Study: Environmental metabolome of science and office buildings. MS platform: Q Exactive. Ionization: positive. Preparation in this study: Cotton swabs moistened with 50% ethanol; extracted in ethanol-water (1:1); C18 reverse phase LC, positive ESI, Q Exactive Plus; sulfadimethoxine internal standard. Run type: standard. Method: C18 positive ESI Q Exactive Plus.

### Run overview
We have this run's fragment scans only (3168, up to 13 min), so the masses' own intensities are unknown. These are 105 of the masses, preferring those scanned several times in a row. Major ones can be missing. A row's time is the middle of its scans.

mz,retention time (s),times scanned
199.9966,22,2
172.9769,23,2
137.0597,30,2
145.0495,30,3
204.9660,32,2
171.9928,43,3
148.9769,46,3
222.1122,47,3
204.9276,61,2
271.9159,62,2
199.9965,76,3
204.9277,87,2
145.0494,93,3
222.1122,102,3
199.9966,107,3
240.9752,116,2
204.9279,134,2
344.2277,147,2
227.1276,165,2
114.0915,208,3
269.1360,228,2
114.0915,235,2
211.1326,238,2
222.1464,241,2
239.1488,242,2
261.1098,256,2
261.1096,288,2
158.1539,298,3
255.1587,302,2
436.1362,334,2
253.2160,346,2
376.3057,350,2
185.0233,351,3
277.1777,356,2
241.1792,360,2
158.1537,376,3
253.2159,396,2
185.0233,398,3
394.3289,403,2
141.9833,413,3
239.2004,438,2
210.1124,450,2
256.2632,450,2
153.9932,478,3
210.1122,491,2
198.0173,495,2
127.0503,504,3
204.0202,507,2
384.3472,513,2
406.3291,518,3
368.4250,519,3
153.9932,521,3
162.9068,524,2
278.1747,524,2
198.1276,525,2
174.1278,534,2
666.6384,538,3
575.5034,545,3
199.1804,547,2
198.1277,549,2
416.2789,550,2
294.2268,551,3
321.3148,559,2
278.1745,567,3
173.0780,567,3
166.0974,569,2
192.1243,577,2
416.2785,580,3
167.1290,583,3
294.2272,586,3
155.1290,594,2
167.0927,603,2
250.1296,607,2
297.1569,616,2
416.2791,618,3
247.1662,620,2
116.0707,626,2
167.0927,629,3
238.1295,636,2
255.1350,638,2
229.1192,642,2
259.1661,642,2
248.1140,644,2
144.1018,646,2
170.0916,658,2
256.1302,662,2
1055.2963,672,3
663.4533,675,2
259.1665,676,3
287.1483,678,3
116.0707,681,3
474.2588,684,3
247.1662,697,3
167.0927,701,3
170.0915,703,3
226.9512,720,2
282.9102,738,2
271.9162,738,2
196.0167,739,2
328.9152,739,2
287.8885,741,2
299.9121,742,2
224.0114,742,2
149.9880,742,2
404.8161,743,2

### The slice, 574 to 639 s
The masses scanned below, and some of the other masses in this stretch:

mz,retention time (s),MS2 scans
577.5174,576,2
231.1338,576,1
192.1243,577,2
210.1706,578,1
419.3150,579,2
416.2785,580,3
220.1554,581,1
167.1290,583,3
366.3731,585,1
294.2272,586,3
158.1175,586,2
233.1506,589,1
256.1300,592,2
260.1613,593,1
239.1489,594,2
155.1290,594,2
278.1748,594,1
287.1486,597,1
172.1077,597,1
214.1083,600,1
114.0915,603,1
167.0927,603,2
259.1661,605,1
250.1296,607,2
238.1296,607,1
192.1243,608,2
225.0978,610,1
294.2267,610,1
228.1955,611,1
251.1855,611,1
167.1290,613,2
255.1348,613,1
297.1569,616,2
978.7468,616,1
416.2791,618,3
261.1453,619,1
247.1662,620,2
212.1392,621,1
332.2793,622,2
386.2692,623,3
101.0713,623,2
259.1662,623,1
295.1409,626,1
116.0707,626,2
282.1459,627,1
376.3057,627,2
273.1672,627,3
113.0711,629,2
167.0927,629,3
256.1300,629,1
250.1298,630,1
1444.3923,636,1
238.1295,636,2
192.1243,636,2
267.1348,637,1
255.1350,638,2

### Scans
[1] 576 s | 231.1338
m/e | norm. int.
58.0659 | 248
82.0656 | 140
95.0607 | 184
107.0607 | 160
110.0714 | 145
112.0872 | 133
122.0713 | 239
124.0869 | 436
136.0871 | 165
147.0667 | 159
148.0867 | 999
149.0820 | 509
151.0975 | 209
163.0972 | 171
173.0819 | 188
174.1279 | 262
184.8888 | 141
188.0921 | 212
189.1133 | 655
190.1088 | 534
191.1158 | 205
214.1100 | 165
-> Low-mass fragments fit 148.0867 C8H10N3+, 147.0667 C7H7N4+, 136.0871 C7H10N3+, 124.0869 C6H10N3+, 122.0713 C6H8N3+, 112.0872 C5H10N3+, 110.0714 C5H8N3+, 95.0607 C5H7N2+, 82.0656 C5H8N+, 58.0659 C3H8N+.

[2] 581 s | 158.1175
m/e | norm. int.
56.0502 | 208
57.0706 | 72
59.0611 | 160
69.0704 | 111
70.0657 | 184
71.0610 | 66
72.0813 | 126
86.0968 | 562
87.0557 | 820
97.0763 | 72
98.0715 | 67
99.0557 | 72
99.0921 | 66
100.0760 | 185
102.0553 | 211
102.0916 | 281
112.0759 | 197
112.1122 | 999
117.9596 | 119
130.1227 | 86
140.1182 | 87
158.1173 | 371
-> C8H16NO2+; most likely C8H15NO2 as [M+H]+. No structure assigned.
Possible structures for C8H15NO2 [M+H]+ (probability): 2-(ethenylamino)-4-methylpentanoic acid, C=CNC(CC(C)C)C(=O)O: 0.12; 2-methyl-4-(2-methylpropyl)-1,3-oxazolidin-5-one, CC(C)CC1NC(C)OC1=O: 0.04; not listed: 0.84
Peak assignments: m/z 56.0502 C3H6N+; m/z 57.0706 C4H9+; m/z 69.0704 C5H9+ loss of C3H7NO2; m/z 70.0657 C4H8N+ loss of C4H8O2; m/z 72.0813 C4H10N+ loss of C4H6O2; m/z 86.0968 C5H12N+ loss of C3H4O2; m/z 100.0760 C5H10NO+ loss of C3H6O; m/z 102.0553 C4H8NO2+ loss of C4H8; m/z 102.0916 C5H12NO+ loss of C3H4O; m/z 112.0759 C6H10NO+ loss of C2H6O; m/z 112.1122 C7H14N+ loss of CH2O2; m/z 130.1227 C7H16NO+ loss of CO; m/z 158.1173 precursor

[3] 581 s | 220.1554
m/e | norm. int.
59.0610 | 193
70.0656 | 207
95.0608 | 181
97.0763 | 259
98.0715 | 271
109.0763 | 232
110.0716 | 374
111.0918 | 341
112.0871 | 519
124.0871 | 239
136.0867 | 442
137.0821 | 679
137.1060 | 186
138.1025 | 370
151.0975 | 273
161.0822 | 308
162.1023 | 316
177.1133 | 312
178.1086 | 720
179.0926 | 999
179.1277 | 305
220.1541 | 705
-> Precursor loses C3H6 to 178.1086, C3H9N to 161.0822. Low-mass fragments fit 162.1023 C9H12N3+, 138.1025 C7H12N3+, 136.0867 C7H10N3+, 124.0871 C6H10N3+, 112.0871 C5H10N3+, 111.0918 C6H11N2+, 110.0716 C5H8N3+, 109.0763 C6H9N2+, 98.0715 C4H8N3+, 97.0763 C5H9N2+, 95.0608 C5H7N2+, 70.0656 C4H8N+, 59.0610 C2H7N2+. Often a marker: 110.0716 (histidine immonium), 70.0656 (proline immonium); isomers are possible.

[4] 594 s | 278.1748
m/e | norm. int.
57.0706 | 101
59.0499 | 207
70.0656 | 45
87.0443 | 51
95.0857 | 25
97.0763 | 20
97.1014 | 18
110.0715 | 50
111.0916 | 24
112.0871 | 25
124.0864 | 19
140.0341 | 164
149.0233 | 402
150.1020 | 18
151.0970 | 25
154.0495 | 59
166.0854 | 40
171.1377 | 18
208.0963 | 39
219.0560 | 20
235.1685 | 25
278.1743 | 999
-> C16H24NO3+; most likely C16H23NO3 as [M+H]+. No structure assigned.
Possible structures for C16H23NO3 [M+H]+ (probability): Hypocrellutin A, CC1CC(C)C2c3c(ccn(O)c3=O)OC(C)(C1)C2C: 0.06; CC1CC(C)C2c3c(ccn(O)c3=O)OC(C)C2(C)C1: 0.06; Cordypyridone B, C=CC1(C)CC(C)CC(C)C1c1c(O)ccn(O)c1=O: 0.04; not listed: 0.84
Peak assignments: m/z 57.0706 C4H9+; m/z 59.0499 C3H7O+; m/z 70.0656 C4H8N+; m/z 87.0443 C4H7O2+; m/z 95.0857 C7H11+; m/z 97.1014 C7H13+; m/z 140.0341 C6H6NO3+; m/z 149.0233 C8H5O3+; m/z 154.0495 C7H8NO3+; m/z 171.1377 C10H19O2+; m/z 208.0963 C11H14NO3+ loss of C5H10; m/z 278.1743 precursor

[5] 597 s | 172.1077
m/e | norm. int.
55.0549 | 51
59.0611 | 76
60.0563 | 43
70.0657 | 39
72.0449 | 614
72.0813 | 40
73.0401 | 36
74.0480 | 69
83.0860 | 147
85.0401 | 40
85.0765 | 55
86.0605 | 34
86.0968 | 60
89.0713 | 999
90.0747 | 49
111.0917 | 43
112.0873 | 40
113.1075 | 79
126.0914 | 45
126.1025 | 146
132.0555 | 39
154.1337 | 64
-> C7H14N3O2+; most likely C7H13N3O2 as [M+H]+. No structure assigned.
Peak assignments: m/z 55.0549 C4H7+; m/z 59.0611 C2H7N2+; m/z 72.0449 C3H6NO+; m/z 83.0860 C6H11+ loss of CH3N3O2; m/z 85.0765 C4H9N2+ loss of C3H5NO2; m/z 86.0968 C5H12N+ loss of C2H2N2O2; m/z 89.0713 C3H9N2O+ loss of C4H5NO; m/z 111.0917 C6H11N2+ loss of CH3NO2; m/z 113.1075 C6H13N2+ loss of CHNO2; m/z 126.1025 C6H12N3+ loss of CH2O2

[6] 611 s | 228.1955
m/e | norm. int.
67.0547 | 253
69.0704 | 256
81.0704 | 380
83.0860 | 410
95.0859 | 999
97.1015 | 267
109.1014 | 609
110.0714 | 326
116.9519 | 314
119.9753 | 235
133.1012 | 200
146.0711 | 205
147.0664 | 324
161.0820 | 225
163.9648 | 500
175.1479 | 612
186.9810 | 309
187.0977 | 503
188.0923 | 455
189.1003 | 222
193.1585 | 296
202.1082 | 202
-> Ion formula C13H26NO2+; adduct and structure open.

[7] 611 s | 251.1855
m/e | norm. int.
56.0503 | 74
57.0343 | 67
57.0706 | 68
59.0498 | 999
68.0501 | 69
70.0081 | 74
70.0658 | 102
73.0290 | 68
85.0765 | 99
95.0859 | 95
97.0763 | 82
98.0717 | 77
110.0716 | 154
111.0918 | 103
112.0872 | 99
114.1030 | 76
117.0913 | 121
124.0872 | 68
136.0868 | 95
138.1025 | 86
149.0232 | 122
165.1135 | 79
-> Ranked ion formulas (unconfirmed): C13H23N4O+ 0.13. Low-mass fragments fit 138.1025 C7H12N3+, 136.0868 C7H10N3+, 124.0872 C6H10N3+, 117.0913 C6H13O2+, 114.1030 C5H12N3+, 112.0872 C5H10N3+, 111.0918 C6H11N2+, 110.0716 C5H8N3+, 97.0763 C5H9N2+, 85.0765 C4H9N2+, 70.0658 C4H8N+, 68.0501 C4H6N+, 59.0498 C3H7O+, 57.0706 C4H9+, 56.0503 C3H6N+. Often a marker: 110.0716 (histidine immonium); isomers are possible.

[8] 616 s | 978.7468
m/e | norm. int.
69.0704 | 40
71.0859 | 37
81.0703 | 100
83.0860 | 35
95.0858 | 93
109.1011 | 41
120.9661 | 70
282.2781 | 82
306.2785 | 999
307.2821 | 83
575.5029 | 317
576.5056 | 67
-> Low-mass fragments fit 95.0858 C7H11+, 81.0703 C6H9+.

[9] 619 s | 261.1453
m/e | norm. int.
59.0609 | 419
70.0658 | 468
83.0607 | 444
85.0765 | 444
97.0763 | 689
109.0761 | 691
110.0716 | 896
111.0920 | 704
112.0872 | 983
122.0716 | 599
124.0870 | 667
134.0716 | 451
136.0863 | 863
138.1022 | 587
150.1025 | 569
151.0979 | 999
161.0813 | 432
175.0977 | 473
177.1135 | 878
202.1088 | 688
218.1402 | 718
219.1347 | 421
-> Tentative composition C12H17N6O+. Another ion of the same compound would help confirm this.
Peak assignments: m/z 59.0609 C2H7N2+; m/z 70.0658 C4H8N+; m/z 83.0607 C4H7N2+; m/z 85.0765 C4H9N2+; m/z 97.0763 C5H9N2+; m/z 109.0761 C6H9N2+; m/z 110.0716 C5H8N3+; m/z 111.0920 C6H11N2+; m/z 112.0872 C5H10N3+; m/z 122.0716 C6H8N3+; m/z 124.0870 C6H10N3+; m/z 134.0716 C7H8N3+; m/z 136.0863 C7H10N3+; m/z 138.1022 C7H12N3+; m/z 150.1025 C8H12N3+; m/z 151.0979 C7H11N4+; m/z 175.0977 C9H11N4+ loss of C3H6N2O; m/z 202.1088 C10H12N5+ loss of C2H5NO; m/z 218.1402 C11H16N5+ loss of HNCO

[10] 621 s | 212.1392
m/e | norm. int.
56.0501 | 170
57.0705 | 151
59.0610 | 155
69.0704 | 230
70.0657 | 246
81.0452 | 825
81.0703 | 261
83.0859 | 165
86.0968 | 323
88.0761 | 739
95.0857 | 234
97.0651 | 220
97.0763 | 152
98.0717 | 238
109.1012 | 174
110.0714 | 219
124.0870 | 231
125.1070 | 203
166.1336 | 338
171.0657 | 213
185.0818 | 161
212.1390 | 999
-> C10H18N3O2+; most likely C10H17N3O2 as [M+H]+. No structure assigned.
Peak assignments: m/z 56.0501 C3H6N+; m/z 57.0705 C4H9+; m/z 59.0610 C2H7N2+; m/z 69.0704 C5H9+; m/z 70.0657 C4H8N+; m/z 81.0452 C4H5N2+; m/z 81.0703 C6H9+; m/z 83.0859 C6H11+; m/z 86.0968 C5H12N+; m/z 88.0761 C4H10NO+; m/z 95.0857 C7H11+; m/z 97.0651 C6H9O+; m/z 97.0763 C5H9N2+; m/z 98.0717 C4H8N3+; m/z 109.1012 C8H13+; m/z 110.0714 C5H8N3+; m/z 124.0870 C6H10N3+ loss of C4H8O2; m/z 125.1070 C7H13N2+ loss of C3H5NO2; m/z 166.1336 C9H16N3+ loss of CH2O2; m/z 212.1390 precursor

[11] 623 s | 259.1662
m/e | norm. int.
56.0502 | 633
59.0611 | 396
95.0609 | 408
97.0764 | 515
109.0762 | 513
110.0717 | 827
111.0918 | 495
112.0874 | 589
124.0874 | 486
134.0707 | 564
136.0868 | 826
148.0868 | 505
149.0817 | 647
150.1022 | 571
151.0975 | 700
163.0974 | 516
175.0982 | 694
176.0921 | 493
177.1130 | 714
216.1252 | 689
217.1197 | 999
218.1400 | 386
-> Ranked ion formulas (unconfirmed): C13H19N6+ 0.27. Precursor loses C3H6 to 217.1197. Low-mass fragments fit 150.1022 C8H12N3+, 148.0868 C8H10N3+, 136.0868 C7H10N3+, 112.0874 C5H10N3+, 111.0918 C6H11N2+, 110.0717 C5H8N3+, 109.0762 C6H9N2+, 97.0764 C5H9N2+, 95.0609 C5H7N2+, 59.0611 C2H7N2+, 56.0502 C3H6N+. Often a marker: 110.0717 (histidine immonium); isomers are possible.

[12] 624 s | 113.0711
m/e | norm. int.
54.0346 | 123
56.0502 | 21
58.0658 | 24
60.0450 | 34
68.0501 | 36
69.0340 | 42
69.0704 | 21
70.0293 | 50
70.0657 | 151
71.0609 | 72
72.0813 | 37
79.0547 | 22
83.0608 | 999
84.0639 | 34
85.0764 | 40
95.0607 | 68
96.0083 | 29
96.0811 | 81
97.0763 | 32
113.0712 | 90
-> C5H9N2O+; most likely C5H8N2O as [M+H]+. No structure assigned.
Peak assignments: m/z 54.0346 C3H4N+ loss of C2H5NO; m/z 69.0340 C4H5O+ loss of CH4N2; m/z 70.0293 C3H4NO+ loss of C2H5N; m/z 70.0657 C4H8N+ loss of HNCO; m/z 71.0609 C3H7N2+ loss of C2H2O; m/z 83.0608 C4H7N2+ loss of CH2O; m/z 85.0764 C4H9N2+ loss of CO; m/z 95.0607 C5H7N2+ loss of H2O; m/z 113.0712 precursor

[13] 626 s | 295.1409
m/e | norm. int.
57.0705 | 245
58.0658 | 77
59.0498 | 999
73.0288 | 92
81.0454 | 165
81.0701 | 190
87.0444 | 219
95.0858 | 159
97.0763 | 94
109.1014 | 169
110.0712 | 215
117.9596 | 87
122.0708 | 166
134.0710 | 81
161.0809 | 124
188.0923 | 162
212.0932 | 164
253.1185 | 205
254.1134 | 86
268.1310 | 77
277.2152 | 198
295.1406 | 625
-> Low-mass fragments fit 134.0710 C7H8N3+, 122.0708 C6H8N3+, 110.0712 C5H8N3+, 109.1014 C8H13+, 97.0763 C5H9N2+, 95.0858 C7H11+, 87.0444 C4H7O2+, 81.0701 C6H9+, 81.0454 C4H5N2+, 73.0288 C3H5O2+, 59.0498 C3H7O+, 58.0658 C3H8N+, 57.0705 C4H9+. Often a marker: 110.0712 (histidine immonium); isomers are possible.

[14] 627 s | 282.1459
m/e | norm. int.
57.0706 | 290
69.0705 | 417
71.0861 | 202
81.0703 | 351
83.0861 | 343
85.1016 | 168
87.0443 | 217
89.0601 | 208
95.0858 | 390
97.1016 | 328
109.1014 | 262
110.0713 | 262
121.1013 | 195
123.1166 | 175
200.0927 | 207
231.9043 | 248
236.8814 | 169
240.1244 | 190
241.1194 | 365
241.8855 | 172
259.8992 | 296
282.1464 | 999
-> Ranked ion formulas (unconfirmed): C11H25NO5P+ 0.22. Low-mass fragments fit 123.1166 C9H15+, 121.1013 C9H13+, 110.0713 C5H8N3+, 109.1014 C8H13+, 97.1016 C7H13+, 95.0858 C7H11+, 89.0601 C4H9O2+, 87.0443 C4H7O2+, 85.1016 C6H13+, 83.0861 C6H11+, 81.0703 C6H9+, 71.0861 C5H11+, 69.0705 C5H9+, 57.0706 C4H9+. Often a marker: 110.0713 (histidine immonium), 89.0601 (polyethylene glycol unit); isomers are possible.

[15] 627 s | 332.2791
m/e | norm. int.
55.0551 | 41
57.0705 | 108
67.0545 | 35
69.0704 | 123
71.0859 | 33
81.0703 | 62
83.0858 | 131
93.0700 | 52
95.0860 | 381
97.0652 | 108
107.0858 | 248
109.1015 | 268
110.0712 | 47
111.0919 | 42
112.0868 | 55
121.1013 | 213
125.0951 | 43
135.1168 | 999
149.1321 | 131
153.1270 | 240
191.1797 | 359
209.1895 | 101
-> C18H38NO4+; most likely C18H34O4 as [M+NH4]+. No structure assigned.
Possible structures for C18H34O4 [M+NH4]+ (probability): CC(C)CC(C)(C#CC(C)(CC(C)C)OCCO)OCCO: 0.18; not listed: 0.82
Peak assignments: m/z 55.0551 C4H7+; m/z 57.0705 C4H9+; m/z 69.0704 C5H9+; m/z 81.0703 C6H9+; m/z 83.0858 C6H11+; m/z 93.0700 C7H9+; m/z 95.0860 C7H11+; m/z 97.0652 C6H9O+; m/z 107.0858 C8H11+; m/z 109.1015 C8H13+; m/z 121.1013 C9H13+; m/z 135.1168 C10H15+; m/z 149.1321 C11H17+; m/z 153.1270 C10H17O+

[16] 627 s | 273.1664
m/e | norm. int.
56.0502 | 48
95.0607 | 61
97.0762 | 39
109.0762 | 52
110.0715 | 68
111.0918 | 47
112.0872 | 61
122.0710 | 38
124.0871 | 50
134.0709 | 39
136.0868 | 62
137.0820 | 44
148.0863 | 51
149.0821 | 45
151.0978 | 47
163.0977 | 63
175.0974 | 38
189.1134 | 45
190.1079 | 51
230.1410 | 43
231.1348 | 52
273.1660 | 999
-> Low-mass fragments fit 136.0868 C7H10N3+, 134.0709 C7H8N3+, 124.0871 C6H10N3+, 122.0710 C6H8N3+, 112.0872 C5H10N3+, 110.0715 C5H8N3+, 56.0502 C3H6N+. Often a marker: 110.0715 (histidine immonium); isomers are possible.

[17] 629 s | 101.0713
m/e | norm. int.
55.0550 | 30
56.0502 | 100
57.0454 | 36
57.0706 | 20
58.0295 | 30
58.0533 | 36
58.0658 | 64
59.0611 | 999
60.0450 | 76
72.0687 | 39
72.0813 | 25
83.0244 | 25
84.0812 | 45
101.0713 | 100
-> C4H9N2O+; most likely C4H8N2O as [M+H]+. No structure assigned.
Peak assignments: m/z 56.0502 C3H6N+ loss of CH3NO; m/z 58.0658 C3H8N+ loss of HNCO; m/z 59.0611 C2H7N2+ loss of C2H2O; m/z 60.0450 C2H6NO+ loss of C2H3N; m/z 101.0713 precursor

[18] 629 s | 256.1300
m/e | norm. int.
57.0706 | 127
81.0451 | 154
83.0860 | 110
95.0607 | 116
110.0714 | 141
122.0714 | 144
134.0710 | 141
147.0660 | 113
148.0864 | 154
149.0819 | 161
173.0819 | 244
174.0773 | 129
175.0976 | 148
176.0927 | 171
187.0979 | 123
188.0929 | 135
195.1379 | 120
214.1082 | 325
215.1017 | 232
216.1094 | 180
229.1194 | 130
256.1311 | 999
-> Precursor loses HCN to 229.1194, C6H10O4 to 110.0714. Low-mass fragments fit 134.0710 C7H8N3+, 122.0714 C6H8N3+, 110.0714 C5H8N3+, 95.0607 C5H7N2+, 83.0860 C6H11+, 81.0451 C4H5N2+, 57.0706 C4H9+. Often a marker: 110.0714 (histidine immonium); isomers are possible.

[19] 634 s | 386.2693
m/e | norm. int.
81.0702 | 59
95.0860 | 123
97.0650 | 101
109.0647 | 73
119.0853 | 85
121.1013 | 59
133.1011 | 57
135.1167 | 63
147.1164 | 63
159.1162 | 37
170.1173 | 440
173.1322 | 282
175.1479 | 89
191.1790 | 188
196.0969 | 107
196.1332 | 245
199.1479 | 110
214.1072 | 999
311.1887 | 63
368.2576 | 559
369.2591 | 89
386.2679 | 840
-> C24H36NO3+; most likely C24H35NO3 as [M+H]+. No structure assigned.
Peak assignments: m/z 81.0702 C6H9+; m/z 95.0860 C7H11+; m/z 97.0650 C6H9O+; m/z 109.0647 C7H9O+; m/z 119.0853 C9H11+; m/z 121.1013 C9H13+; m/z 133.1011 C10H13+; m/z 135.1167 C10H15+; m/z 147.1164 C11H15+; m/z 170.1173 C9H16NO2+; m/z 173.1322 C13H17+; m/z 175.1479 C13H19+; m/z 191.1790 C14H23+; m/z 196.0969 C10H14NO3+; m/z 196.1332 C11H18NO2+; m/z 199.1479 C15H19+; m/z 368.2576 C24H34NO2+ loss of H2O; m/z 386.2679 precursor

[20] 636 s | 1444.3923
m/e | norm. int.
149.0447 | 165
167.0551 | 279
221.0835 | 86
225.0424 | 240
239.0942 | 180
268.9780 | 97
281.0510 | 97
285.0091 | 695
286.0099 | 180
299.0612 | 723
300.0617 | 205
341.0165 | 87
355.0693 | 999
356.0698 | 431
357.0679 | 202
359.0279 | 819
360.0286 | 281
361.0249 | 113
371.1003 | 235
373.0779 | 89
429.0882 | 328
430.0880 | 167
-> Likely siloxane background ion.

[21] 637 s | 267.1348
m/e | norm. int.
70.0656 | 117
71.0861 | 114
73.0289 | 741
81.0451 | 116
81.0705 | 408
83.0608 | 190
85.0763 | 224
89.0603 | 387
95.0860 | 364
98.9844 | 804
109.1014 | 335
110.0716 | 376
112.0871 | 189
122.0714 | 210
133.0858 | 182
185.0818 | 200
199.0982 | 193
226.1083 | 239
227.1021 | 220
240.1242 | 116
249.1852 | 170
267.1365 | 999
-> Precursor loses HCN to 240.1242. Low-mass fragments fit 122.0714 C6H8N3+, 112.0871 C5H10N3+, 110.0716 C5H8N3+, 109.1014 C8H13+, 95.0860 C7H11+, 89.0603 C4H9O2+, 85.0763 C4H9N2+, 83.0608 C4H7N2+, 81.0705 C6H9+, 81.0451 C4H5N2+, 73.0289 C3H5O2+, 71.0861 C5H11+, 70.0656 C4H8N+. Often a marker: 110.0716 (histidine immonium), 89.0603 (polyethylene glycol unit); isomers are possible.

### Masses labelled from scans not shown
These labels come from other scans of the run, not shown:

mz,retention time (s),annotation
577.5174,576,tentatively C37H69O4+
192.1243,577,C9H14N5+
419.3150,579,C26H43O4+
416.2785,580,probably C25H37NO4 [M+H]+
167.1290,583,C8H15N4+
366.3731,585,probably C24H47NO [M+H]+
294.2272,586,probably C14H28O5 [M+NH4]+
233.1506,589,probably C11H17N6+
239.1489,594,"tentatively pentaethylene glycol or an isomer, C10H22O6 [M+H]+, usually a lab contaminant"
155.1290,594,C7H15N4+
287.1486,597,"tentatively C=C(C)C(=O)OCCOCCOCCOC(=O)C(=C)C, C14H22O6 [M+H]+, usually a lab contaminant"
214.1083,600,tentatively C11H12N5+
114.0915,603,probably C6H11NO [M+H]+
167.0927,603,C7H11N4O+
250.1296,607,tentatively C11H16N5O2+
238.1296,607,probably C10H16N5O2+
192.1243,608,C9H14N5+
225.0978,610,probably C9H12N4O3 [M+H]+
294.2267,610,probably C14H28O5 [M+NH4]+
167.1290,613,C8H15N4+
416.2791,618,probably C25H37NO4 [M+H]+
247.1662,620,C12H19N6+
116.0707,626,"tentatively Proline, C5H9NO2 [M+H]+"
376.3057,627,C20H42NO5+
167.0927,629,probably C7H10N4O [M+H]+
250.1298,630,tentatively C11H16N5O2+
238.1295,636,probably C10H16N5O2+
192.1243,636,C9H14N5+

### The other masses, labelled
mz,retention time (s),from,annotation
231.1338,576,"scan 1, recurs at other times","unassigned (perhaps background, or a peak's tail)"
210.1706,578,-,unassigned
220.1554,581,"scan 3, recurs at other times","unassigned (perhaps background, or a peak's tail)"
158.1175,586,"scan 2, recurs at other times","probably C8H15NO2 [M+H]+ (perhaps background, or a peak's tail)"
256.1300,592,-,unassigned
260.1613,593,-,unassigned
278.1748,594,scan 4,probably C16H23NO3 [M+H]+
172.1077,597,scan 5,probably C7H13N3O2 [M+H]+
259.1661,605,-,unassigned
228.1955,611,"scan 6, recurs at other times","probably C13H26NO2+ (perhaps background, or a peak's tail)"
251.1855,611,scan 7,unassigned
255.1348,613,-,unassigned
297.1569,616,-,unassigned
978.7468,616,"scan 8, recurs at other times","unassigned (perhaps background, or a peak's tail)"
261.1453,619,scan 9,tentatively C12H17N6O+
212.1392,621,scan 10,probably C10H17N3O2 [M+H]+
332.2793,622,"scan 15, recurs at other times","probably C18H34O4 [M+NH4]+ (perhaps background, or a peak's tail)"
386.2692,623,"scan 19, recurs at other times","probably C24H35NO3 [M+H]+ (perhaps background, or a peak's tail)"
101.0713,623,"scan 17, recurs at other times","probably C4H8N2O [M+H]+ (perhaps background, or a peak's tail)"
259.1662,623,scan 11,unassigned
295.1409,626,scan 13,unassigned
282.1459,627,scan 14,unassigned
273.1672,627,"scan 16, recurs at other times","unassigned (perhaps background, or a peak's tail)"
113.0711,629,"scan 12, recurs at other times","probably C5H8N2O [M+H]+ (perhaps background, or a peak's tail)"
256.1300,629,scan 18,unassigned
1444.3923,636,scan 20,probably a siloxane background ion
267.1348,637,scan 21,unassigned
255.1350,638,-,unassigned